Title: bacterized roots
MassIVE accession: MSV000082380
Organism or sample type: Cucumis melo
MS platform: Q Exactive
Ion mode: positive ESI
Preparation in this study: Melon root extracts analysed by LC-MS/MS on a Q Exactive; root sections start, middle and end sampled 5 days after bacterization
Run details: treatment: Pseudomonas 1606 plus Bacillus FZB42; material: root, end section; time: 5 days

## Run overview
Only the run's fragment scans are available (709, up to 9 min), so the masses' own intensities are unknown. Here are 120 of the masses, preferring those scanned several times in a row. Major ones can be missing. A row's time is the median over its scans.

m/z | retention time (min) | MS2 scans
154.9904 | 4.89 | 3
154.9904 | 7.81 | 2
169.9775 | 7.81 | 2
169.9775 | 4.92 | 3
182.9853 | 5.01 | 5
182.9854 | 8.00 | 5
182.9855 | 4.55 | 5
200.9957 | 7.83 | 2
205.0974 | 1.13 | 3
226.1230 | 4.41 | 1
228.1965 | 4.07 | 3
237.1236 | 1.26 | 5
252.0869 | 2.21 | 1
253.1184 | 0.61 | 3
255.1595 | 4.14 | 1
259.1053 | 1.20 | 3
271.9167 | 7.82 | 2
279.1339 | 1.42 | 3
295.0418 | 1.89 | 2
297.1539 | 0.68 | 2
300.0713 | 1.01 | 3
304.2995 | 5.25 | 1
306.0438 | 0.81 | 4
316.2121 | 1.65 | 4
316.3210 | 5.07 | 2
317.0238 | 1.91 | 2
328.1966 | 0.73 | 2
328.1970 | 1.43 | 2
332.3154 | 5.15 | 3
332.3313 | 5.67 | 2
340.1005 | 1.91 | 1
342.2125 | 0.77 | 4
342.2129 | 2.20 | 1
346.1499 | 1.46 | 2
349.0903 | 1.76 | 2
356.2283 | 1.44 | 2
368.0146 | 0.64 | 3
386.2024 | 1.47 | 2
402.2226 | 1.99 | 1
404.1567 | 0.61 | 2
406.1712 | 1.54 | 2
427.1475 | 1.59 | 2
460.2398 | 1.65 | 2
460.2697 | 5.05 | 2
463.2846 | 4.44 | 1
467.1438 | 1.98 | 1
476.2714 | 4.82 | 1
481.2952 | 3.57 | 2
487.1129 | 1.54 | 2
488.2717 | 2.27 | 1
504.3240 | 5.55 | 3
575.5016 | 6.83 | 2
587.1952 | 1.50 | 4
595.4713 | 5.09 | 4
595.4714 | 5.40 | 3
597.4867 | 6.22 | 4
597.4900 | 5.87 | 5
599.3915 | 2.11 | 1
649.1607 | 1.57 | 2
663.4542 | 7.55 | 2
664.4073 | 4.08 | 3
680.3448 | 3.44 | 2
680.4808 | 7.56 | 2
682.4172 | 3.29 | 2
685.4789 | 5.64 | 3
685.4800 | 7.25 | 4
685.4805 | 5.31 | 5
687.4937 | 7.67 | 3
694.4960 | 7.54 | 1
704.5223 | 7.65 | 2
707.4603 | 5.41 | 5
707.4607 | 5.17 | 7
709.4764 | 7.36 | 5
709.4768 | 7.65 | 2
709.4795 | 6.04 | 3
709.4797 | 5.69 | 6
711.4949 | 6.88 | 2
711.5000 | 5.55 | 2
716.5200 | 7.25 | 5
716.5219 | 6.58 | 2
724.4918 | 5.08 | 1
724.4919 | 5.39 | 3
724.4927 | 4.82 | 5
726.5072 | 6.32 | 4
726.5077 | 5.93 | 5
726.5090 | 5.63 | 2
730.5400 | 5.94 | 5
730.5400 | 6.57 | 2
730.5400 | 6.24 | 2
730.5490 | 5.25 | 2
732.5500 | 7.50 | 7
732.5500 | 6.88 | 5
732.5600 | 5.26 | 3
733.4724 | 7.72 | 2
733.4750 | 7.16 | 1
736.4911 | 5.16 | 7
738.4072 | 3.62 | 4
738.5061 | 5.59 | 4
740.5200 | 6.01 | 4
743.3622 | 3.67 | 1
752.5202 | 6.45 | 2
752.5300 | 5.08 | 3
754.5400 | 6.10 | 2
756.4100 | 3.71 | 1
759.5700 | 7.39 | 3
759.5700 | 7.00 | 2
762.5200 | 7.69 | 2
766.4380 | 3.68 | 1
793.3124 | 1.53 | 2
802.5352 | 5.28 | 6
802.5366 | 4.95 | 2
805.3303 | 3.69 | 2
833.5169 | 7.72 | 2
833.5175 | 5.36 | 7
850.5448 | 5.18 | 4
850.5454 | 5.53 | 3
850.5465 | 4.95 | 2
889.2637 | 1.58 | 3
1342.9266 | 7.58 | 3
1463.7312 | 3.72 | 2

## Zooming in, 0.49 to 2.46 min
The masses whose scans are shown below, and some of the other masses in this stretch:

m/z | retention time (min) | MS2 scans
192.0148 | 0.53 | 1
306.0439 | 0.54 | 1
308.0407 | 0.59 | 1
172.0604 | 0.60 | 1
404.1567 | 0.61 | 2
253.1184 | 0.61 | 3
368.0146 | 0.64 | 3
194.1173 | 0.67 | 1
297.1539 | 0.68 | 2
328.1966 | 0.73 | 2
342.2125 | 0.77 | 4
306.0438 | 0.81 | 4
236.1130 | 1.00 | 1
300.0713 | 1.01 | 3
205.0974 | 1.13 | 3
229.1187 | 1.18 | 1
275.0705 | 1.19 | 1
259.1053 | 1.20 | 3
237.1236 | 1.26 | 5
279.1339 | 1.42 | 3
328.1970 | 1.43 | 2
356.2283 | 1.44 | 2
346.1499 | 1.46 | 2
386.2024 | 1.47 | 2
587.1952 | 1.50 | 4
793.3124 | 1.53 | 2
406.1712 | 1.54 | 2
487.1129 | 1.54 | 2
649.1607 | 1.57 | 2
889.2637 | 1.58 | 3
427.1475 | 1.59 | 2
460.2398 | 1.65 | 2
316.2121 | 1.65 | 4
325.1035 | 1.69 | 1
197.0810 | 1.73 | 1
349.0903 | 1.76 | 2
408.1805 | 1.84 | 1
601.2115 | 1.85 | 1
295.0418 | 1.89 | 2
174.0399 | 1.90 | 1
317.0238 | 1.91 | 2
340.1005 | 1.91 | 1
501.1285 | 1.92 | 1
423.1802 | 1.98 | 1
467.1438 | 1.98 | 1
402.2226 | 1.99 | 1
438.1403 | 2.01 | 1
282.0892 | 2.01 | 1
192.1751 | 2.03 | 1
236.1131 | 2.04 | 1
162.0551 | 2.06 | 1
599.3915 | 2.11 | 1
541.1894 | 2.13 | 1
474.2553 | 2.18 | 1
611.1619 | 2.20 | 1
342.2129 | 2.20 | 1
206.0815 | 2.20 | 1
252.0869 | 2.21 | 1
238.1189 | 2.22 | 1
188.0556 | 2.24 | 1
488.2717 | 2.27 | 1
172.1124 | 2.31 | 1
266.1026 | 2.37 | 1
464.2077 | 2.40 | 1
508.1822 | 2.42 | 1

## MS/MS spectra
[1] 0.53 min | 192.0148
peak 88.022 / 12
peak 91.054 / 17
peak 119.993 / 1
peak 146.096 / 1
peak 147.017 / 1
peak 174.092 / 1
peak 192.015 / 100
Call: Ion formula C6H10NO2S2+; adduct and structure open. This ion alone may not settle the call.

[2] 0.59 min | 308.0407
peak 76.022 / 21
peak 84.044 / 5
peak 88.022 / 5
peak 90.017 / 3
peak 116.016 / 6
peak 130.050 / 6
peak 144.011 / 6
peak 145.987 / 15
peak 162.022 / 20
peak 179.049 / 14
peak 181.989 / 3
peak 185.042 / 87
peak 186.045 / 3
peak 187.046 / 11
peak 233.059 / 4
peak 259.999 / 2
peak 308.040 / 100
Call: Mass differences fit C6H10O5 to 145.987. Low-mass fragments fit 84.044 C4H6NO+. Formula candidates: C14H14NO3S2+ 0.18. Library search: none.

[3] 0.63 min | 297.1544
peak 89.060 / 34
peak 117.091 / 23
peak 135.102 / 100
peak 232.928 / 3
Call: Best ion formula, uncertain: C12H25O8+. Confidence 0.63.
Fragment ions: 135.102: C6H15O3+ | 117.091: C6H13O2+ | 89.060: C4H9O2+

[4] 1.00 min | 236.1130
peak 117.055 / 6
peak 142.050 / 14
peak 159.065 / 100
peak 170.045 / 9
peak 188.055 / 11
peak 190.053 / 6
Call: Best structure, with high confidence: triacetin, CC(=O)OCC(COC(C)=O)OC(C)=O (C9H14O6, [M+NH4]+). Confidence 0.96. Class: Glycerolipids.
Fragment ions: 188.055: C7H10NO5+ | 170.045: C7H8NO4+ | 159.065: C7H11O4+ | 117.055: C5H9O3+
Ranked candidates for C9H14O6 [M+NH4]+: triacetin, CC(=O)OCC(COC(C)=O)OC(C)=O (0.96) | none of these (0.04)

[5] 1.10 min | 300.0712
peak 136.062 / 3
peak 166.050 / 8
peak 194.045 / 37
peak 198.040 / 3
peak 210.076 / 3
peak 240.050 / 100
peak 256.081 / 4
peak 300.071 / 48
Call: Best ion formula, uncertain: C12H14NO8+. Confidence 0.66.
Fragment ions: 300.071: precursor | 256.081: C11H14NO6+ | 240.050: C10H10NO6+ | 194.045: C9H8NO4+ | 166.050: C8H8NO3+

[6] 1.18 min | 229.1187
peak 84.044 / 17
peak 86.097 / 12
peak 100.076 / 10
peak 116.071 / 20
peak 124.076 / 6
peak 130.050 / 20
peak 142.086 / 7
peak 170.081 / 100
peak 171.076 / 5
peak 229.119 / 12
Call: Ion formula C10H17N2O4+; adduct and structure open. Confidence 0.94.
Fragment ions: 229.119: precursor | 171.076: C7H11N2O3+ | 170.081: C8H12NO3+ | 142.086: C7H12NO2+ | 130.050: C5H8NO3+ | 124.076: C7H10NO+ | 116.071: C5H10NO2+ | 100.076: C5H10NO+ | 86.097: C5H12N+ | 84.044: C4H6NO+

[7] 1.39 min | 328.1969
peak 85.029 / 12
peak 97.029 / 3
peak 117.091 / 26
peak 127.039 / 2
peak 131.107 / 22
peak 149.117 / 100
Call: C13H30NO8+; most likely C13H26O8 as [M+NH4]+. No structure assigned. Confidence 0.99.
Fragment ions: 149.117: C7H17O3+ | 131.107: C7H15O2+ | 117.091: C6H13O2+ | 85.029: C4H5O2+

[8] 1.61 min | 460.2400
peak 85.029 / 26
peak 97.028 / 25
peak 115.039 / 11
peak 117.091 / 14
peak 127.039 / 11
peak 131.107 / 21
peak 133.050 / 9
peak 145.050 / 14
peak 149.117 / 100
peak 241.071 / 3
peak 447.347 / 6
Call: C18H38NO12+; most likely C18H34O12 as [M+NH4]+. No structure assigned. Confidence 0.96.
Fragment ions: 149.117: C7H17O3+ | 145.050: C6H9O4+ | 133.050: C5H9O4+ | 131.107: C7H15O2+ | 127.039: C6H7O3+ | 117.091: C6H13O2+ | 115.039: C5H7O3+ | 97.028: C5H5O2+ | 85.029: C4H5O2+

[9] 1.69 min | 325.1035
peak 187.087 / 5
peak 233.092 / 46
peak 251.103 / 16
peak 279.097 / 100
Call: Ion formula C14H17N2O7+; adduct and structure open. Confidence 0.99.
Fragment ions: 279.097: C13H15N2O5+ | 251.103: C12H15N2O4+ | 233.092: C12H13N2O3+ | 187.087: C11H11N2O+
Ranked candidates for C14H16N2O7 [M+H]+: Portulacaxanthin I, O=C(O)C1=CC(=CC=[N+]2CC(O)CC2C(=O)[O-])CC(C(=O)O)N1 (0.17) | none of these (0.83)

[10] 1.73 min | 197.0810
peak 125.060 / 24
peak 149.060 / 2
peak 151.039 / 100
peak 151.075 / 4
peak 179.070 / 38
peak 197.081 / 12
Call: [M+H]+ of C10H12O4; best candidate, uncertain: beta-Hydroxypropiovanillone, COc1cc(C(=O)CCO)ccc1O. Confidence 0.59. Class: Organooxygen compounds.
Fragment ions: 197.081: precursor | 179.070: C10H11O3+ | 151.039: C8H7O3+ | 125.060: C7H9O2+
Ranked candidates for C10H12O4 [M+H]+: beta-Hydroxypropiovanillone, COc1cc(C(=O)CCO)ccc1O (0.59) | 3-hydroxy-1-(3-hydroxy-4-methoxyphenyl)propan-1-one, COc1ccc(C(=O)CCO)cc1O (0.03) | none of these (0.38)

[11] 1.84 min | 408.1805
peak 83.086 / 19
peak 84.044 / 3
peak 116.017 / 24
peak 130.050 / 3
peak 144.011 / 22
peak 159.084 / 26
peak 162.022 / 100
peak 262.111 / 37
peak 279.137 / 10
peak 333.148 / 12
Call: C16H30N3O7S+; most likely C16H29N3O7S as [M+H]+. No structure assigned. Confidence 1.00. Class: Carboxylic acids and derivatives.
Fragment ions: 333.148: C14H25N2O5S+ | 279.137: C11H23N2O4S+ | 262.111: C11H20NO4S+ | 162.022: C5H8NO3S+ | 159.084: C8H15OS+ | 144.011: C5H6NO2S+ | 116.017: C4H6NOS+ | 83.086: C6H11+

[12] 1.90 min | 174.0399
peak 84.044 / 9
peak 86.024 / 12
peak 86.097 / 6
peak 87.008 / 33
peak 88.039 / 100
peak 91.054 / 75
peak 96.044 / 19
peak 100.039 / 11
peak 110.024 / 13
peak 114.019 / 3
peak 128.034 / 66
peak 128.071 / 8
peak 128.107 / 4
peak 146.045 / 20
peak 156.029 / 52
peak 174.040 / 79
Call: Ion formula C6H8NO5+; adduct and structure open. Confidence 1.00.
Fragment ions: 174.040: precursor | 156.029: C6H6NO4+ | 146.045: C5H8NO4+ | 128.034: C5H6NO3+ | 110.024: C5H4NO2+ | 100.039: C4H6NO2+ | 96.044: C5H6NO+ | 88.039: C3H6NO2+ | 87.008: C3H3O3+ | 86.024: C3H4NO2+ | 84.044: C4H6NO+
Ranked candidates for C6H9NO6 [M+H-H2O]+: 2-amino-3-(2-carboxyacetyl)oxypropanoic acid, NC(COC(=O)CC(=O)O)C(=O)O (0.45) | O=C(O)CC(=O)NC(CO)C(=O)O (in silico) (0.05) | none of these (0.50)

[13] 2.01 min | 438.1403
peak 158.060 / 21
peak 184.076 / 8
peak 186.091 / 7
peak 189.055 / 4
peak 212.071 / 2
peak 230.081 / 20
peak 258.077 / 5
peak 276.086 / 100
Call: Ion formula C20H24NO10+; adduct and structure open. Confidence 0.99.
Fragment ions: 276.086: C14H14NO5+ | 258.077: C14H12NO4+ | 230.081: C13H12NO3+ | 189.055: C11H9O3+ | 186.091: C12H12NO+ | 184.076: C12H10NO+ | 158.060: C10H8NO+

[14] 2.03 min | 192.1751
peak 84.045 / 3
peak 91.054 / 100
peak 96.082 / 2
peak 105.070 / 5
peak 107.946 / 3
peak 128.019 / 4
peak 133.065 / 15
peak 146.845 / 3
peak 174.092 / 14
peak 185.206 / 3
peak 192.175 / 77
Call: Ion formula C13H22N+; adduct and structure open. Confidence 1.00. Class: Benzene and substituted derivatives.
Fragment ions: 192.175: precursor | 105.070: C8H9+ | 91.054: C7H7+

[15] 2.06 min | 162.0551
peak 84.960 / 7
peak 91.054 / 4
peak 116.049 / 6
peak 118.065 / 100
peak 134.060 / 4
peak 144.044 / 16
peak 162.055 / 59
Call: [M+H]+, C9H7NO2, [nH]1cc(C(=O)O)c2ccccc12, Indole-3-carboxylic acid [level 2] Stereochemistry is not determined.
Fragment ions: 162.055: precursor | 144.044: C9H6NO+ | 134.060: C8H8NO+ | 118.065: C8H8N+ | 116.049: C8H6N+ | 91.054: C7H7+

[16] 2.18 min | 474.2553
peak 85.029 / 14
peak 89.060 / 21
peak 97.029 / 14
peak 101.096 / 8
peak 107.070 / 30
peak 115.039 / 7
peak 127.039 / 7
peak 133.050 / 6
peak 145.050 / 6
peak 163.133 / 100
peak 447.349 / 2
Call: C19H40NO12+; most likely C19H36O12 as [M+NH4]+. No structure assigned. Confidence 1.00. Class: Organooxygen compounds.
Fragment ions: 163.133: C8H19O3+ | 145.050: C6H9O4+ | 133.050: C5H9O4+ | 127.039: C6H7O3+ | 115.039: C5H7O3+ | 107.070: C4H11O3+ | 101.096: C6H13O+ | 97.029: C5H5O2+ | 89.060: C4H9O2+ | 85.029: C4H5O2+

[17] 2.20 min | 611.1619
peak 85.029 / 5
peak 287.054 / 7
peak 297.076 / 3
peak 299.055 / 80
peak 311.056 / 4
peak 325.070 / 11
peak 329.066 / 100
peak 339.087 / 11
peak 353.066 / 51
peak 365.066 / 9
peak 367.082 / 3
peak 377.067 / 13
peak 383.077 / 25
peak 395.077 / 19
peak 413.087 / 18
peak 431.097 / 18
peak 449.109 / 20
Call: Ion formula C27H31O16+; adduct and structure open. Confidence 1.00. Class: Flavonoids.
Fragment ions: 449.109: C21H21O11+ | 431.097: C21H19O10+ | 413.087: C21H17O9+ | 383.077: C20H15O8+ | 353.066: C19H13O7+ | 339.087: C19H15O6+ | 329.066: C17H13O7+ | 325.070: C18H13O6+ | 311.056: C17H11O6+ | 299.055: C16H11O6+ | 287.054: C15H11O6+ | 85.029: C4H5O2+

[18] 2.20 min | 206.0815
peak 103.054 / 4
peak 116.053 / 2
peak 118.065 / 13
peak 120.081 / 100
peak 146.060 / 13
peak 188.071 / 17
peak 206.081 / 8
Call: Ion formula C11H12NO3+; adduct and structure open. May be an in-source fragment. Confidence 1.00.
Fragment ions: 206.081: precursor | 188.071: C11H10NO2+ | 146.060: C9H8NO+ | 120.081: C8H10N+ | 118.065: C8H8N+ | 103.054: C8H7+

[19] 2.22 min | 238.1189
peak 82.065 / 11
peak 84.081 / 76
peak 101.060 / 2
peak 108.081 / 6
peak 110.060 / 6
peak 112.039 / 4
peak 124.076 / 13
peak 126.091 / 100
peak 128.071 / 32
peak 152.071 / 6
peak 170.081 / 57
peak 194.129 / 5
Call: C11H16N3O3+; most likely C11H15N3O3 as [M+H]+. No structure assigned. Confidence 0.97.
Fragment ions: 194.129: C10H16N3O+ | 170.081: C8H12NO3+ | 152.071: C8H10NO2+ | 128.071: C6H10NO2+ | 126.091: C7H12NO+ | 124.076: C7H10NO+ | 112.039: C5H6NO2+ | 110.060: C6H8NO+ | 108.081: C7H10N+ | 84.081: C5H10N+ | 82.065: C5H8N+

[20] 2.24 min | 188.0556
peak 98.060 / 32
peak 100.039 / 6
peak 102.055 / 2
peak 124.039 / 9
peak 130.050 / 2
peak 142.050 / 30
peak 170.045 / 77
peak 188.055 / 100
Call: Ion formula C7H10NO5+; adduct and structure open. Confidence 1.00.
Fragment ions: 188.055: precursor | 170.045: C7H8NO4+ | 142.050: C6H8NO3+ | 124.039: C6H6NO2+ | 100.039: C4H6NO2+ | 98.060: C5H8NO+

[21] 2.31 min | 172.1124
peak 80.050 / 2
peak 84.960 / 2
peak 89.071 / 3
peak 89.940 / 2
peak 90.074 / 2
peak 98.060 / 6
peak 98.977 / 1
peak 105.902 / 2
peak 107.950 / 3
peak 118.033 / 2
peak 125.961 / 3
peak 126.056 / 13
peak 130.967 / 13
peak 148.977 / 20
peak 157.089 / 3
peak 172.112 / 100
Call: Likely inorganic or metal-containing ion. Confidence 0.80.

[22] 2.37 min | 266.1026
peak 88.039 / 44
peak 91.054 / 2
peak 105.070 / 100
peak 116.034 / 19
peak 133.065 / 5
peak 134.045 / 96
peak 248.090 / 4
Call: [M+H]+ of C13H15NO5; best candidate, uncertain: 2-(3-phenylpropanoylamino)butanedioic acid, O=C(O)CC(NC(=O)CCc1ccccc1)C(=O)O. Confidence 0.53. Class: Carboxylic acids and derivatives.
Fragment ions: 134.045: C4H8NO4+ | 133.065: C9H9O+ | 116.034: C4H6NO3+ | 105.070: C8H9+ | 88.039: C3H6NO2+
Ranked candidates for C13H15NO5 [M+H]+: 2-(3-phenylpropanoylamino)butanedioic acid, O=C(O)CC(NC(=O)CCc1ccccc1)C(=O)O (0.53) | 2-[[2-(4-methylphenyl)acetyl]amino]butanedioic acid, Cc1ccc(CC(=O)NC(CC(=O)O)C(=O)O)cc1 (0.07) | none of these (0.40)

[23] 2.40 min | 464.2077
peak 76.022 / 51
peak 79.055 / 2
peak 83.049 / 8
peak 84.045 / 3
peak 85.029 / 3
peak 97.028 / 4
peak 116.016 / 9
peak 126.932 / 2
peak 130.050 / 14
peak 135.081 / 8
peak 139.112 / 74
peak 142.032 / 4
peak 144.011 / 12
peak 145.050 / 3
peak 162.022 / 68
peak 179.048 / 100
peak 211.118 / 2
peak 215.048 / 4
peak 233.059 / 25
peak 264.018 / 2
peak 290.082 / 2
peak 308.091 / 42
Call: C19H34N3O8S+; most likely C19H33N3O8S as [M+H]+. No structure assigned. Confidence 0.99. Class: Carboxylic acids and derivatives.
Fragment ions: 308.091: C10H18N3O6S+ | 162.022: C5H8NO3S+ | 144.011: C5H6NO2S+ | 139.112: C9H15O+ | 135.081: C9H11O+ | 130.050: C5H8NO3+ | 116.016: C4H6NOS+ | 97.028: C5H5O2+ | 83.049: C5H7O+ | 76.022: C2H6NS+
Ranked candidates for C19H33N3O8S [M+H]+: GSHNA, CCCCCC1OC(O)CC1SCC(NC(=O)CCC(N)C(=O)O)C(=O)NCC(=O)O (0.43) | 4-hydroxynonenal glutathione, CCCCCC(O)C(CC=O)SCC(NC(=O)CCC(N)C(=O)O)C(=O)NCC(=O)O (0.22) | CCCCCC(O)CC=C(O)NC(CCC(=O)NC(CS)C(=O)NCC(=O)O)C(=O)O (0.03) | none of these (0.32)

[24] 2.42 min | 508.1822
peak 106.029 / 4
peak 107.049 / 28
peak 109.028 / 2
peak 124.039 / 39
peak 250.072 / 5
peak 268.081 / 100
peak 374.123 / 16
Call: Best ion formula, uncertain: C24H30NO11+. Confidence 0.85. Class: Organooxygen compounds.
Fragment ions: 374.123: C19H20NO7+ | 268.081: C12H14NO6+ | 250.072: C12H12NO5+ | 124.039: C6H6NO2+ | 107.049: C7H7O+ | 106.029: C6H4NO+

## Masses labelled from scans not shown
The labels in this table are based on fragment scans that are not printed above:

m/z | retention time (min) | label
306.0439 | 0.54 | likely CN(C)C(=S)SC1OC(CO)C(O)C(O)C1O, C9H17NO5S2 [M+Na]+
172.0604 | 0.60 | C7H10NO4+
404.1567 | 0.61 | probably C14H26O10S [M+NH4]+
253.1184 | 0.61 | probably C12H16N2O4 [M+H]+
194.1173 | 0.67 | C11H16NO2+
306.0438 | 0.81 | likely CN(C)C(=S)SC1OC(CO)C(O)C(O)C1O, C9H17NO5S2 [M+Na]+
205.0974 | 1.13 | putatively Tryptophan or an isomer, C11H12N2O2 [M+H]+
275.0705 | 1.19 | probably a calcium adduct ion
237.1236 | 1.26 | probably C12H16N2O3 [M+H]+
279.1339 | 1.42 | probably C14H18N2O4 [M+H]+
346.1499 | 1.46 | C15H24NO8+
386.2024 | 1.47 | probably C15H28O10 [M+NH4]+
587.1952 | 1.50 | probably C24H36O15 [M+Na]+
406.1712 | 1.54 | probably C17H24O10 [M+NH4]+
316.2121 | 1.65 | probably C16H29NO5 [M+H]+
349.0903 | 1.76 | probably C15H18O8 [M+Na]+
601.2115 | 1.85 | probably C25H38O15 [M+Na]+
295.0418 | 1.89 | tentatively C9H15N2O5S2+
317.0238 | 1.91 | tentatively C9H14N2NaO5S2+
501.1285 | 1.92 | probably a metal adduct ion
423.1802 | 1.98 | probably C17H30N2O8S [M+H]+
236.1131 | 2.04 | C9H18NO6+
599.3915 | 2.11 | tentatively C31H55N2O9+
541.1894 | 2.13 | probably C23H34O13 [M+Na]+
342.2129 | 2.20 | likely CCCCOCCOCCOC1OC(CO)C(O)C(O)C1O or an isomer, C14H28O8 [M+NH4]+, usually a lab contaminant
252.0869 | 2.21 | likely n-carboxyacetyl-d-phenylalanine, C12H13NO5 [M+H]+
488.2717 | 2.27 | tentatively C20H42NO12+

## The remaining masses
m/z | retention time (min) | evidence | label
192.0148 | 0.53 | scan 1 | probably C6H10NO2S2+
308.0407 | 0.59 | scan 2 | no label
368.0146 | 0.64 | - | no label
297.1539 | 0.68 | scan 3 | tentatively C12H25O8+
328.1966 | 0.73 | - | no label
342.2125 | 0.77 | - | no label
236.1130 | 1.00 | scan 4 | triacetin, C9H14O6 [M+NH4]+
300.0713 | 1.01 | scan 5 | tentatively C12H14NO8+
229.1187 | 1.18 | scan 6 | C10H17N2O4+
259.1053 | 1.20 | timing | probably [M+Na]+ of the molecule that gives 237.1236 (C12H16N2O3)
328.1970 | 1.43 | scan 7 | probably C13H26O8 [M+NH4]+
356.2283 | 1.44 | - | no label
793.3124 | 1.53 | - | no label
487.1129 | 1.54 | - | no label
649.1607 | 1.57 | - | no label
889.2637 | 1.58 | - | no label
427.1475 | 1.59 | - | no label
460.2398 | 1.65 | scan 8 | probably C18H34O12 [M+NH4]+
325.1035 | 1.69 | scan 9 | C14H17N2O7+
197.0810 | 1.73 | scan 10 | tentatively beta-Hydroxypropiovanillone, C10H12O4 [M+H]+
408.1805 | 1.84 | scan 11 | probably C16H29N3O7S [M+H]+
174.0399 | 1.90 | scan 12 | C6H8NO5+
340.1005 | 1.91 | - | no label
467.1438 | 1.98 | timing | probably [M+2Na-H]+ of the molecule that gives 423.1802 (C17H30N2O8S)
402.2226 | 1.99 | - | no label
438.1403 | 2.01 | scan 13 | C20H24NO10+
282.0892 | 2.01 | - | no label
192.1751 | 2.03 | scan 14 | C13H22N+
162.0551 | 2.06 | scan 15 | putatively Indole-3-carboxylic acid, C9H7NO2 [M+H]+
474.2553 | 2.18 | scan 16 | probably C19H36O12 [M+NH4]+
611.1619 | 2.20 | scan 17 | C27H31O16+
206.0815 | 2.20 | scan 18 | C11H12NO3+
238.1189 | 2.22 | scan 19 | probably C11H15N3O3 [M+H]+
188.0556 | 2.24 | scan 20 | C7H10NO5+
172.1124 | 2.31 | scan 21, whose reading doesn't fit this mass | no label
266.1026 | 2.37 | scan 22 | tentatively 2-(3-phenylpropanoylamino)butanedioic acid, C13H15NO5 [M+H]+
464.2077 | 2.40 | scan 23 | probably C19H33N3O8S [M+H]+
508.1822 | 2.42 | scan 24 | tentatively C24H30NO11+

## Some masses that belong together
- At 1.26 min, 2 masses probably come from one molecule, C12H16N2O3: 237.1236 [M+H]+ and 259.1053 [M+Na]+.
- At 1.98 min, 2 masses probably come from one molecule, C17H30N2O8S: 423.1802 [M+H]+ and 467.1438 [M+2Na-H]+.